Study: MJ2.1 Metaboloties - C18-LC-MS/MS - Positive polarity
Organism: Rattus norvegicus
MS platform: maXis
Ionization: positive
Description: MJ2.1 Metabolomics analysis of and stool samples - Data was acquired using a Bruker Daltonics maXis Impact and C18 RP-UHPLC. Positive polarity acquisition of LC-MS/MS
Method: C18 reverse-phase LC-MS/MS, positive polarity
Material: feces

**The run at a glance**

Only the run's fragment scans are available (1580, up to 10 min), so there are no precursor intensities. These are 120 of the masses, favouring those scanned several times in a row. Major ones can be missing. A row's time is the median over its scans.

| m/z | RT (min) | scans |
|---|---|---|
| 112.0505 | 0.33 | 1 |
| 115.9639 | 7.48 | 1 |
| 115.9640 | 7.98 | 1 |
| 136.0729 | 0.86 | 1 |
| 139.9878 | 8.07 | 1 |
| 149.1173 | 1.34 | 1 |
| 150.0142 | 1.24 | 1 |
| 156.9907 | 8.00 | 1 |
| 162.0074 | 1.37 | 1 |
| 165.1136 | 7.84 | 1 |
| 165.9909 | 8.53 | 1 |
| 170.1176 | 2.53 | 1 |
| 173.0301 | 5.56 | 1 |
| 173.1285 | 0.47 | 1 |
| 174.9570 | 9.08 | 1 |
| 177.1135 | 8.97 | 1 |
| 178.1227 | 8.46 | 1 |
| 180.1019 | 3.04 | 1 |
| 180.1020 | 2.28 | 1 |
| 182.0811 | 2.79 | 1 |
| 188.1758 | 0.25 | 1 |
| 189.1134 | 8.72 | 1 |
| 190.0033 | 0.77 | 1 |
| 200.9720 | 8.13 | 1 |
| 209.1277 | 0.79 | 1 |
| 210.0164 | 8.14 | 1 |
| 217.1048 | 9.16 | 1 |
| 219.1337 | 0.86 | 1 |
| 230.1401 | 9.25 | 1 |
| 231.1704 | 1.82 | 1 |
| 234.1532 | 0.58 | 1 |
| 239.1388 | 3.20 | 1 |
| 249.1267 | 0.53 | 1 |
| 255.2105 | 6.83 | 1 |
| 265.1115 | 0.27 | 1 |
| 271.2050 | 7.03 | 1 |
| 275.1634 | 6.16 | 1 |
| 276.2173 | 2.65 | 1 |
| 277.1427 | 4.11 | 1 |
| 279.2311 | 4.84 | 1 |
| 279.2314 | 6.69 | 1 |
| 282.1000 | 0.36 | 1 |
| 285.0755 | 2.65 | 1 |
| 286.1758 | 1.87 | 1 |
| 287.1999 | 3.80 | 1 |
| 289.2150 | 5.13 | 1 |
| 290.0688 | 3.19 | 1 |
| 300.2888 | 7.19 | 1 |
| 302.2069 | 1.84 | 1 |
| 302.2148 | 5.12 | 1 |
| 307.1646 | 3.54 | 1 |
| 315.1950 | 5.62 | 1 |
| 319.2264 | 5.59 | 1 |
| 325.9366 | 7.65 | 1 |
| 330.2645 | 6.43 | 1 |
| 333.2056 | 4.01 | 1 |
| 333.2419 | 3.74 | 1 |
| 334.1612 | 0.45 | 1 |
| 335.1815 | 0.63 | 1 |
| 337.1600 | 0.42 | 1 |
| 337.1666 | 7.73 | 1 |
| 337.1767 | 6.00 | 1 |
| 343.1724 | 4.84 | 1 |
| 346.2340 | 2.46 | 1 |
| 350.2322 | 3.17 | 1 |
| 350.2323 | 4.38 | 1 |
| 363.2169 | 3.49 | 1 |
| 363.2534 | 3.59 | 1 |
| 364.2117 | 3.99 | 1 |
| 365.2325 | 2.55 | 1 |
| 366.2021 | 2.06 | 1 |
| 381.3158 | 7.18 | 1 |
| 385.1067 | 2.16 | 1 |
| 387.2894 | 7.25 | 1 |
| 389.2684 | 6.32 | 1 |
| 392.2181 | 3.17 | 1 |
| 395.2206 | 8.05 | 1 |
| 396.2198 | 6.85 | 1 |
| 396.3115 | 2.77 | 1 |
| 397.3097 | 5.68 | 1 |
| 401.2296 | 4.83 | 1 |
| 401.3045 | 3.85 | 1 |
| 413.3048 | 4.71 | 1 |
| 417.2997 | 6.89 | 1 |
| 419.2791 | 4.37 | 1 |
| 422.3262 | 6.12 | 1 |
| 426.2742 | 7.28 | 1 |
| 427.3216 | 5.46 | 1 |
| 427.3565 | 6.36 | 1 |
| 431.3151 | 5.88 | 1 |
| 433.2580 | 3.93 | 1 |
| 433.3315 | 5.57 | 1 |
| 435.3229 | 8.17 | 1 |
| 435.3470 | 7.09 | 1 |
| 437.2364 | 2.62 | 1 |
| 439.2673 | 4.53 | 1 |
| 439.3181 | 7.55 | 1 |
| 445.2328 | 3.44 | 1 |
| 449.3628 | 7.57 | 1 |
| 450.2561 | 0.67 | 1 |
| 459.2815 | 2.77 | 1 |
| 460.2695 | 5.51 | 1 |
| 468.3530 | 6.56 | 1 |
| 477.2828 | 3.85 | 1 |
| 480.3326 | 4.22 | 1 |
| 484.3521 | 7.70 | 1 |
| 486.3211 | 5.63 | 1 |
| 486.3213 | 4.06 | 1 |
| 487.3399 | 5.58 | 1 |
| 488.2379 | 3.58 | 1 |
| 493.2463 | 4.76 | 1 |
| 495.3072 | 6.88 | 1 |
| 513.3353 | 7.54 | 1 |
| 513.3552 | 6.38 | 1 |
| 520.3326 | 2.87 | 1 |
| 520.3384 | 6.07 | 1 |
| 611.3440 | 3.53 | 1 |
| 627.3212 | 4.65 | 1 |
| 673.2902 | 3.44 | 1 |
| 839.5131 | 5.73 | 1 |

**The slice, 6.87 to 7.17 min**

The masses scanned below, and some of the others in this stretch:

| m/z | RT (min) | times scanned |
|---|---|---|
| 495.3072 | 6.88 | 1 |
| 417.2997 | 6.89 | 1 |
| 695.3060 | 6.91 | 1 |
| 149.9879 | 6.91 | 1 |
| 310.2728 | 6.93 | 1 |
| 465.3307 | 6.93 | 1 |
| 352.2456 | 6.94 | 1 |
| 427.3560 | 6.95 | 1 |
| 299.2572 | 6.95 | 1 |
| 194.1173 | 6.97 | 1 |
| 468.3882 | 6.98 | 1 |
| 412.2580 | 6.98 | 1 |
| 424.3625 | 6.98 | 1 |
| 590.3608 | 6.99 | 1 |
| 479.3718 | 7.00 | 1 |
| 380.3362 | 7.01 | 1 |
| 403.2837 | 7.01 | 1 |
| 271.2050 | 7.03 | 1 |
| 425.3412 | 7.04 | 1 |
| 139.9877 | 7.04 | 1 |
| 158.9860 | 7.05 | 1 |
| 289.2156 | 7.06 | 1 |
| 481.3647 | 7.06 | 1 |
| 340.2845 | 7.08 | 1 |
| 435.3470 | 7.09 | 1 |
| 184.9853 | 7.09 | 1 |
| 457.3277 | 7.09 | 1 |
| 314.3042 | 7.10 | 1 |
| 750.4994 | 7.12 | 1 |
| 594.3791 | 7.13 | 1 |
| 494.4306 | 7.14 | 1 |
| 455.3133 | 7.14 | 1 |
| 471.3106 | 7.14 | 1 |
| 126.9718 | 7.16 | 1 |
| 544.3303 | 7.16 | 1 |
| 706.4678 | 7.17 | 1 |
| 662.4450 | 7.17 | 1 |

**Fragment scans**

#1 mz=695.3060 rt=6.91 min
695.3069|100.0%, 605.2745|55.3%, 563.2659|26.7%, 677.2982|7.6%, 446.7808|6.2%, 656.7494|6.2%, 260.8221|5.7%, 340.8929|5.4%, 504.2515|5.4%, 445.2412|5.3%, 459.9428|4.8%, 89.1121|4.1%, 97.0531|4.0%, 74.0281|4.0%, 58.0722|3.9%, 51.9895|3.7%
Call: Tentative composition C39H43N4O8+.
Peak formulas, by exact mass: 563.2659 C34H35N4O4+ | 605.2745 C36H37N4O5+ | 677.2982 C39H41N4O7+ | 695.3069 C39H43N4O8+ (precursor)
Ranked candidates for C39H42N4O8 [M+H]+: C=Cc1c(C)c2cc3[nH]c(cc4nc(cc5nc(cc1[nH]2)C(C)=C5CCC(=O)OC1OC(CO)C(O)C1O)C(CCC(=O)O)=C4C)c(C)c3C=C 0.19 | C=Cc1c(C)c2cc3nc4c(c5c(C(=O)OC)c(C)c(cc6nc(cc1[nH]2)C(C)=C6CC)n5C1OC(CO)C(O)C1O)C(=O)C(=O)CCC4C3C (in silico) 0.03 | not listed 0.78

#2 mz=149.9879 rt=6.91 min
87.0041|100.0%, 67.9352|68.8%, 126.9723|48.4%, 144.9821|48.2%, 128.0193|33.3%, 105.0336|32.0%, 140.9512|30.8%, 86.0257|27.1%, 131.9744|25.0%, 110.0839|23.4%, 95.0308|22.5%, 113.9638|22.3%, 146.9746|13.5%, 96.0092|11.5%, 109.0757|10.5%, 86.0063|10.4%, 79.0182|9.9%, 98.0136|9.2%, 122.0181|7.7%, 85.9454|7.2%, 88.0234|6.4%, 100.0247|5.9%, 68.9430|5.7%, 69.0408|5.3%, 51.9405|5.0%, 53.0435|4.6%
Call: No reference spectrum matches. Formula: undetermined.

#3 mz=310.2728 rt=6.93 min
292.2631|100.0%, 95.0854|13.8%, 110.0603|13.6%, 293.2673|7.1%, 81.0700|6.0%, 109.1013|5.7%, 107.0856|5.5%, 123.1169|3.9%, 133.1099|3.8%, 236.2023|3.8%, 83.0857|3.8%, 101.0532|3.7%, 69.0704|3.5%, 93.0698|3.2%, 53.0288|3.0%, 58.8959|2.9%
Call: The ion is C19H36NO2+.
Peak formulas, by exact mass: 81.0700 C6H9+ | 95.0854 C7H11+ | 107.0856 C8H11+ | 109.1013 C8H13+ | 110.0603 C6H8NO+ | 292.2631 C19H34NO+

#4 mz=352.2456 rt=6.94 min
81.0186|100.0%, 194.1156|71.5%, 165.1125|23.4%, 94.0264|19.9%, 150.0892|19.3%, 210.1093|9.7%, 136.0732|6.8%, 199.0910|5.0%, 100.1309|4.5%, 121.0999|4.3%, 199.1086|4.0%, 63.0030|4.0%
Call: Likely formula C18H35NO4 ([M+Na]+, ion C18H35NNaO4+).
Peak formulas, by exact mass: 94.0264 C3H5NNaO+ | 136.0732 C6H11NNaO+ | 150.0892 C7H13NNaO+ | 165.1125 C7H17O4+ | 194.1156 C9H17NNaO2+ | 210.1093 C9H17NNaO3+
Ranked candidates for C18H35NO4 [M+Na]+: CCCCCCCCC1OOC(CCCCCCCC(N)=O)O1 (in silico) 0.19 | not listed 0.81

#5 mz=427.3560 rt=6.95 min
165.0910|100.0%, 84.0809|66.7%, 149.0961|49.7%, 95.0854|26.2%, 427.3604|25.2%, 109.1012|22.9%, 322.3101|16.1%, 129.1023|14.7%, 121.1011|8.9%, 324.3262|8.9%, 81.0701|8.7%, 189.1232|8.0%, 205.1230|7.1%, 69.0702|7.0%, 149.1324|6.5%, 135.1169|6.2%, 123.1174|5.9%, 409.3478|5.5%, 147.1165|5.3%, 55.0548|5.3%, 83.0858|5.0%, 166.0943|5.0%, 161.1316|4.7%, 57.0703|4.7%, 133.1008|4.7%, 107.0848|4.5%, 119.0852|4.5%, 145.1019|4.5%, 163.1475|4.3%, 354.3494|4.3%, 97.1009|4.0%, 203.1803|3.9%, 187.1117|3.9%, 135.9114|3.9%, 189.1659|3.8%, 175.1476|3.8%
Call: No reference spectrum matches. Formula: undetermined. Small ions: 149.1324 C11H17+, 147.1165 C11H15+, 135.1169 C10H15+, 129.1023 C6H13N2O+, 123.1174 C9H15+, 121.1011 C9H13+, 109.1012 C8H13+, 95.0854 C7H11+, 84.0809 C5H10N+, 83.0858 C6H11+, 81.0701 C6H9+, 69.0702 C5H9+, 55.0548 C4H7+. Possible markers: 84.0809 (lysine or pipecolate immonium).

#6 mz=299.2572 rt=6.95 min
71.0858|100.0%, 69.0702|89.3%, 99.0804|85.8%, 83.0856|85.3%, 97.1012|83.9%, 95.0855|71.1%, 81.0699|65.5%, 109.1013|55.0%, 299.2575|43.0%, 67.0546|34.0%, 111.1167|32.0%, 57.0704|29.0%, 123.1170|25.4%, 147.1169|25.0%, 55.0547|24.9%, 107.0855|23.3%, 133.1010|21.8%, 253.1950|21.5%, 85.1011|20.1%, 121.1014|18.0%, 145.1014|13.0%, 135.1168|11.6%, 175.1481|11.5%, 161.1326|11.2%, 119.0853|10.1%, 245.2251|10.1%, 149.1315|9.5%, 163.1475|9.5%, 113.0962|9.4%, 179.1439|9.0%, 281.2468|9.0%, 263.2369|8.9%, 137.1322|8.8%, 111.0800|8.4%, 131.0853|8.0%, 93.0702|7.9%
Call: The ion is C18H35O3+.
Peak formulas, by exact mass: 55.0547 C4H7+ | 57.0704 C4H9+ | 67.0546 C5H7+ | 69.0702 C5H9+ | 71.0858 C5H11+ | 81.0699 C6H9+ | 83.0856 C6H11+ | 85.1011 C6H13+ | 93.0702 C7H9+ | 95.0855 C7H11+ | 97.1012 C7H13+ | 99.0804 C6H11O+ | 107.0855 C8H11+ | 109.1013 C8H13+ | 111.0800 C7H11O+ | 111.1167 C8H15+ | 113.0962 C7H13O+ | 119.0853 C9H11+ | 121.1014 C9H13+ | 123.1170 C9H15+ | 131.0853 C10H11+ | 133.1010 C10H13+ | 135.1168 C10H15+ | 137.1322 C10H17+ | 145.1014 C11H13+ | 147.1169 C11H15+ | 149.1315 C11H17+ | 161.1326 C12H17+ | 163.1475 C12H19+ | 245.2251 C18H29+ | 263.2369 C18H31O+ | 281.2468 C18H33O2+ | 299.2575 C18H35O3+ (precursor)

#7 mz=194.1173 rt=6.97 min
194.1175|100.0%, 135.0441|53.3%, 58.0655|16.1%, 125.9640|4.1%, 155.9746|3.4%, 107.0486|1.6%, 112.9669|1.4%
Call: [M]+ of C11H16NO2; best candidate, uncertain: (4-carboxyphenyl)methyl-trimethylazanium, C[N+](C)(C)Cc1ccc(C(=O)O)cc1.
Peak formulas, by exact mass: 58.0655 C3H8N+ | 135.0441 C8H7O2+ | 194.1175 C11H16NO2+ (precursor)
Ranked candidates for C11H16NO2 [M]+: (4-carboxyphenyl)methyl-trimethylazanium, C[N+](C)(C)Cc1ccc(C(=O)O)cc1 0.57 | (3-carboxyphenyl)methyl-trimethylazanium, C[N+](C)(C)Cc1cccc(C(=O)O)c1 0.06 | not listed 0.37

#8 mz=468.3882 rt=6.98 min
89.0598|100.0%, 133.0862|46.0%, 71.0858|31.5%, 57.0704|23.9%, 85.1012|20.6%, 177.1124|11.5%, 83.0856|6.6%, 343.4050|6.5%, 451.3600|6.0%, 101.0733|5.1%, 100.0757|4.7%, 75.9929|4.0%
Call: Tentatively Hexaethylene glycol monododecyl ether, CCCCCCCCCCCCOCCOCCOCCOCCOCCOCCO or a related isomer (C24H50O7, [M+NH4]+).
Peak formulas, by exact mass: 57.0704 C4H9+ | 71.0858 C5H11+ | 83.0856 C6H11+ | 85.1012 C6H13+

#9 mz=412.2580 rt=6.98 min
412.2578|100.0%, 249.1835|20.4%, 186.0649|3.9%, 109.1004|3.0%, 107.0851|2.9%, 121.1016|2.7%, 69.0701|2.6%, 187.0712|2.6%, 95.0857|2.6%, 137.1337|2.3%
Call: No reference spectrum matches. Formula: undetermined. Small ions: 121.1016 C9H13+, 109.1004 C8H13+, 107.0851 C8H11+, 95.0857 C7H11+, 69.0701 C5H9+.

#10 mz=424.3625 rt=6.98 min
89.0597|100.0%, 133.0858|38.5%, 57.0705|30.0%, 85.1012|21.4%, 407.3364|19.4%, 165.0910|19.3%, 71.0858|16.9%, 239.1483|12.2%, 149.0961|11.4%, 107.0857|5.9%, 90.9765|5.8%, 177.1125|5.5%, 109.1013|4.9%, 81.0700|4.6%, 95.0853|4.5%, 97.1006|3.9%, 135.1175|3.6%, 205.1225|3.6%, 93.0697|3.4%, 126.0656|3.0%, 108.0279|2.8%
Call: Tentatively Laureth-5, CCCCCCCCCCCCOCCOCCOCCOCCOCCO or a related isomer (C22H46O6, [M+NH4]+).
Peak formulas, by exact mass: 57.0705 C4H9+ | 71.0858 C5H11+ | 81.0700 C6H9+ | 85.1012 C6H13+ | 95.0853 C7H11+ | 107.0857 C8H11+ | 109.1013 C8H13+ | 149.0961 C10H13O+ | 165.0910 C10H13O2+ | 239.1483 C10H23O6+ | 407.3364 C22H47O6+

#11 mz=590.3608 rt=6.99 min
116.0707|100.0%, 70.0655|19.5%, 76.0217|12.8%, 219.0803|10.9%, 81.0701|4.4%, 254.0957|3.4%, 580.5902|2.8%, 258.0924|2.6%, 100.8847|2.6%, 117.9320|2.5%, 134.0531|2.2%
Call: Tentative composition C32H52N3O5S+.
Peak formulas, by exact mass: 70.0655 C4H8N+ | 76.0217 C2H6NS+ | 81.0701 C6H9+ | 116.0707 C5H10NO2+

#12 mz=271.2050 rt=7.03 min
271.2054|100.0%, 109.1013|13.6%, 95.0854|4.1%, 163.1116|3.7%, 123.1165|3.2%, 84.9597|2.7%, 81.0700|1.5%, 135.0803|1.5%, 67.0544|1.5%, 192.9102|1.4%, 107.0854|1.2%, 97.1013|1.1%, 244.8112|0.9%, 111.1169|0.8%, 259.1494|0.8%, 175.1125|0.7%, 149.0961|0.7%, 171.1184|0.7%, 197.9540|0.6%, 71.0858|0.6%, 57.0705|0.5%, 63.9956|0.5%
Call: The ion is C19H27O+.
Peak formulas, by exact mass: 67.0544 C5H7+ | 71.0858 C5H11+ | 81.0700 C6H9+ | 95.0854 C7H11+ | 97.1013 C7H13+ | 107.0854 C8H11+ | 109.1013 C8H13+ | 111.1169 C8H15+ | 123.1165 C9H15+ | 135.0803 C9H11O+ | 149.0961 C10H13O+ | 163.1116 C11H15O+ | 175.1125 C12H15O+ | 271.2054 C19H27O+ (precursor)

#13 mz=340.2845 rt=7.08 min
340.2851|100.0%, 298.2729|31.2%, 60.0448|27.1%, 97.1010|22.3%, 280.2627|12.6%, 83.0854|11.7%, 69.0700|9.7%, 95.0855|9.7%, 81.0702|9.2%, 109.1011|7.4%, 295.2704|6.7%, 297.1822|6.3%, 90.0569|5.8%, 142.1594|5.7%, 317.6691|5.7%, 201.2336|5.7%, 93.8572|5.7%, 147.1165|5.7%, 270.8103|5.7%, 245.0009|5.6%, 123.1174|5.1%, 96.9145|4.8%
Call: The ion is C20H38NO3+.
Peak formulas, by exact mass: 60.0448 C2H6NO+ | 69.0700 C5H9+ | 81.0702 C6H9+ | 83.0854 C6H11+ | 95.0855 C7H11+ | 97.1010 C7H13+ | 109.1011 C8H13+ | 123.1174 C9H15+ | 142.1594 C9H20N+ | 147.1165 C11H15+ | 280.2627 C18H34NO+ | 298.2729 C18H36NO2+ | 340.2851 C20H38NO3+ (precursor)

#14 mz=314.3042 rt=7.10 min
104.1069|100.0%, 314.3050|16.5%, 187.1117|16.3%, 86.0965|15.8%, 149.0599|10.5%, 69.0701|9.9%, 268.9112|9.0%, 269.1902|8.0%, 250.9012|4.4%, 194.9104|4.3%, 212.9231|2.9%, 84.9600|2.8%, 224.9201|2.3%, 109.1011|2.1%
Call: Likely formula C19H39NO2 ([M+H]+, ion C19H40NO2+).
Peak formulas, by exact mass: 69.0701 C5H9+ | 86.0965 C5H12N+ | 104.1069 C5H14NO+ | 314.3050 C19H40NO2+ (precursor)
Ranked candidates for C19H39NO2 [M+H]+: N-[(2R)-1-hydroxy-3-methylbutan-2-yl]tetradecanamide, CCCCCCCCCCCCCC(=O)NC(CO)C(C)C 0.16 | not listed 0.84

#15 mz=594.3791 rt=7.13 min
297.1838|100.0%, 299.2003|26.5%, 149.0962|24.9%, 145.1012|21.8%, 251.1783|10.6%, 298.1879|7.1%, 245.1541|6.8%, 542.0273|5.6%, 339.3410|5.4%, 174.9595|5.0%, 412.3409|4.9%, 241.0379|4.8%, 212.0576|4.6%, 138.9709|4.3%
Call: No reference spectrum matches. Formula: undetermined. Small ions: 149.0962 C10H13O+, 145.1012 C11H13+.

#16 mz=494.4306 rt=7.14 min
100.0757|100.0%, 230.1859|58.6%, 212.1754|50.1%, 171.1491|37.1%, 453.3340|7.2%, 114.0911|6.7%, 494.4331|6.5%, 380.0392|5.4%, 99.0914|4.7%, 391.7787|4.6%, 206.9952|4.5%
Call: Likely formula C29H55N3O3 ([M+H]+, ion C29H56N3O3+).
Peak formulas, by exact mass: 99.0914 C5H11N2+ | 100.0757 C5H10NO+ | 114.0911 C6H12NO+ | 171.1491 C9H19N2O+ | 212.1754 C11H22N3O+ | 230.1859 C11H24N3O2+ | 494.4331 C29H56N3O3+ (precursor)

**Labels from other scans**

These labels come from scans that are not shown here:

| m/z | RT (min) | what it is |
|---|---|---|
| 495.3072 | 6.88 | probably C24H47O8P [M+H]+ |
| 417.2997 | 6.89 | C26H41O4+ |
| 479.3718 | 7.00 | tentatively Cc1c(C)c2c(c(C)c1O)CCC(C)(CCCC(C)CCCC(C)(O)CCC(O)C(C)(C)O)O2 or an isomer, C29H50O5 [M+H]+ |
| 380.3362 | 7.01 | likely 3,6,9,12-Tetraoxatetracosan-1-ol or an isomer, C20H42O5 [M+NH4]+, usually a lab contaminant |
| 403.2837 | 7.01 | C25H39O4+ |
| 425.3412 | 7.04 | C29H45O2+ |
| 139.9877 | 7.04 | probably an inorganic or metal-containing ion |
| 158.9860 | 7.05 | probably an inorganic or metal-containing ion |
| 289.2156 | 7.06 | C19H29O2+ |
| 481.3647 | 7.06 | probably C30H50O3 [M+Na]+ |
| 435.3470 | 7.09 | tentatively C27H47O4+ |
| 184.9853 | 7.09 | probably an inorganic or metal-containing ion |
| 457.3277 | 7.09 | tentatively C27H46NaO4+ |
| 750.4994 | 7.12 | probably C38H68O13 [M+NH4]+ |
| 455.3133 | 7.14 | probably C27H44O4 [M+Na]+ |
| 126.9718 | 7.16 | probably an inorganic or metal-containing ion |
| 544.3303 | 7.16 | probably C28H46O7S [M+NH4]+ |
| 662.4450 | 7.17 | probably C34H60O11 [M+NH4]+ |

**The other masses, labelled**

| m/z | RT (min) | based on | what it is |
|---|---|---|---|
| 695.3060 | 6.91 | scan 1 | tentatively C39H43N4O8+ |
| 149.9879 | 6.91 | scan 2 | unassigned |
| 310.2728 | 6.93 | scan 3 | C19H36NO2+ |
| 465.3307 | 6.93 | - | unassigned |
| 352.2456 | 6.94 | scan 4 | probably C18H35NO4 [M+Na]+ |
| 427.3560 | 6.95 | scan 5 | unassigned |
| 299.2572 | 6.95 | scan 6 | C18H35O3+ |
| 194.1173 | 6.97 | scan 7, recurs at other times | tentatively (4-carboxyphenyl)methyl-trimethylazanium, C11H16NO2 [M]+, usually a lab contaminant (perhaps background, or a peak's tail) |
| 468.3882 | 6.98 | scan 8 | tentatively Hexaethylene glycol monododecyl ether or an isomer, C24H50O7 [M+NH4]+, usually a lab contaminant |
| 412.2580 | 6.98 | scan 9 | unassigned |
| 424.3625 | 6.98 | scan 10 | tentatively Laureth-5 or an isomer, C22H46O6 [M+NH4]+, usually a lab contaminant |
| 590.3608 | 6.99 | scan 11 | tentatively C32H52N3O5S+ |
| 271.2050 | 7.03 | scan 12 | C19H27O+ |
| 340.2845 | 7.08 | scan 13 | C20H38NO3+ |
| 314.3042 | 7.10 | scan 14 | probably C19H39NO2 [M+H]+ |
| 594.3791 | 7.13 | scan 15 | unassigned |
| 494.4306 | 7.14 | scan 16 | probably C29H55N3O3 [M+H]+ |
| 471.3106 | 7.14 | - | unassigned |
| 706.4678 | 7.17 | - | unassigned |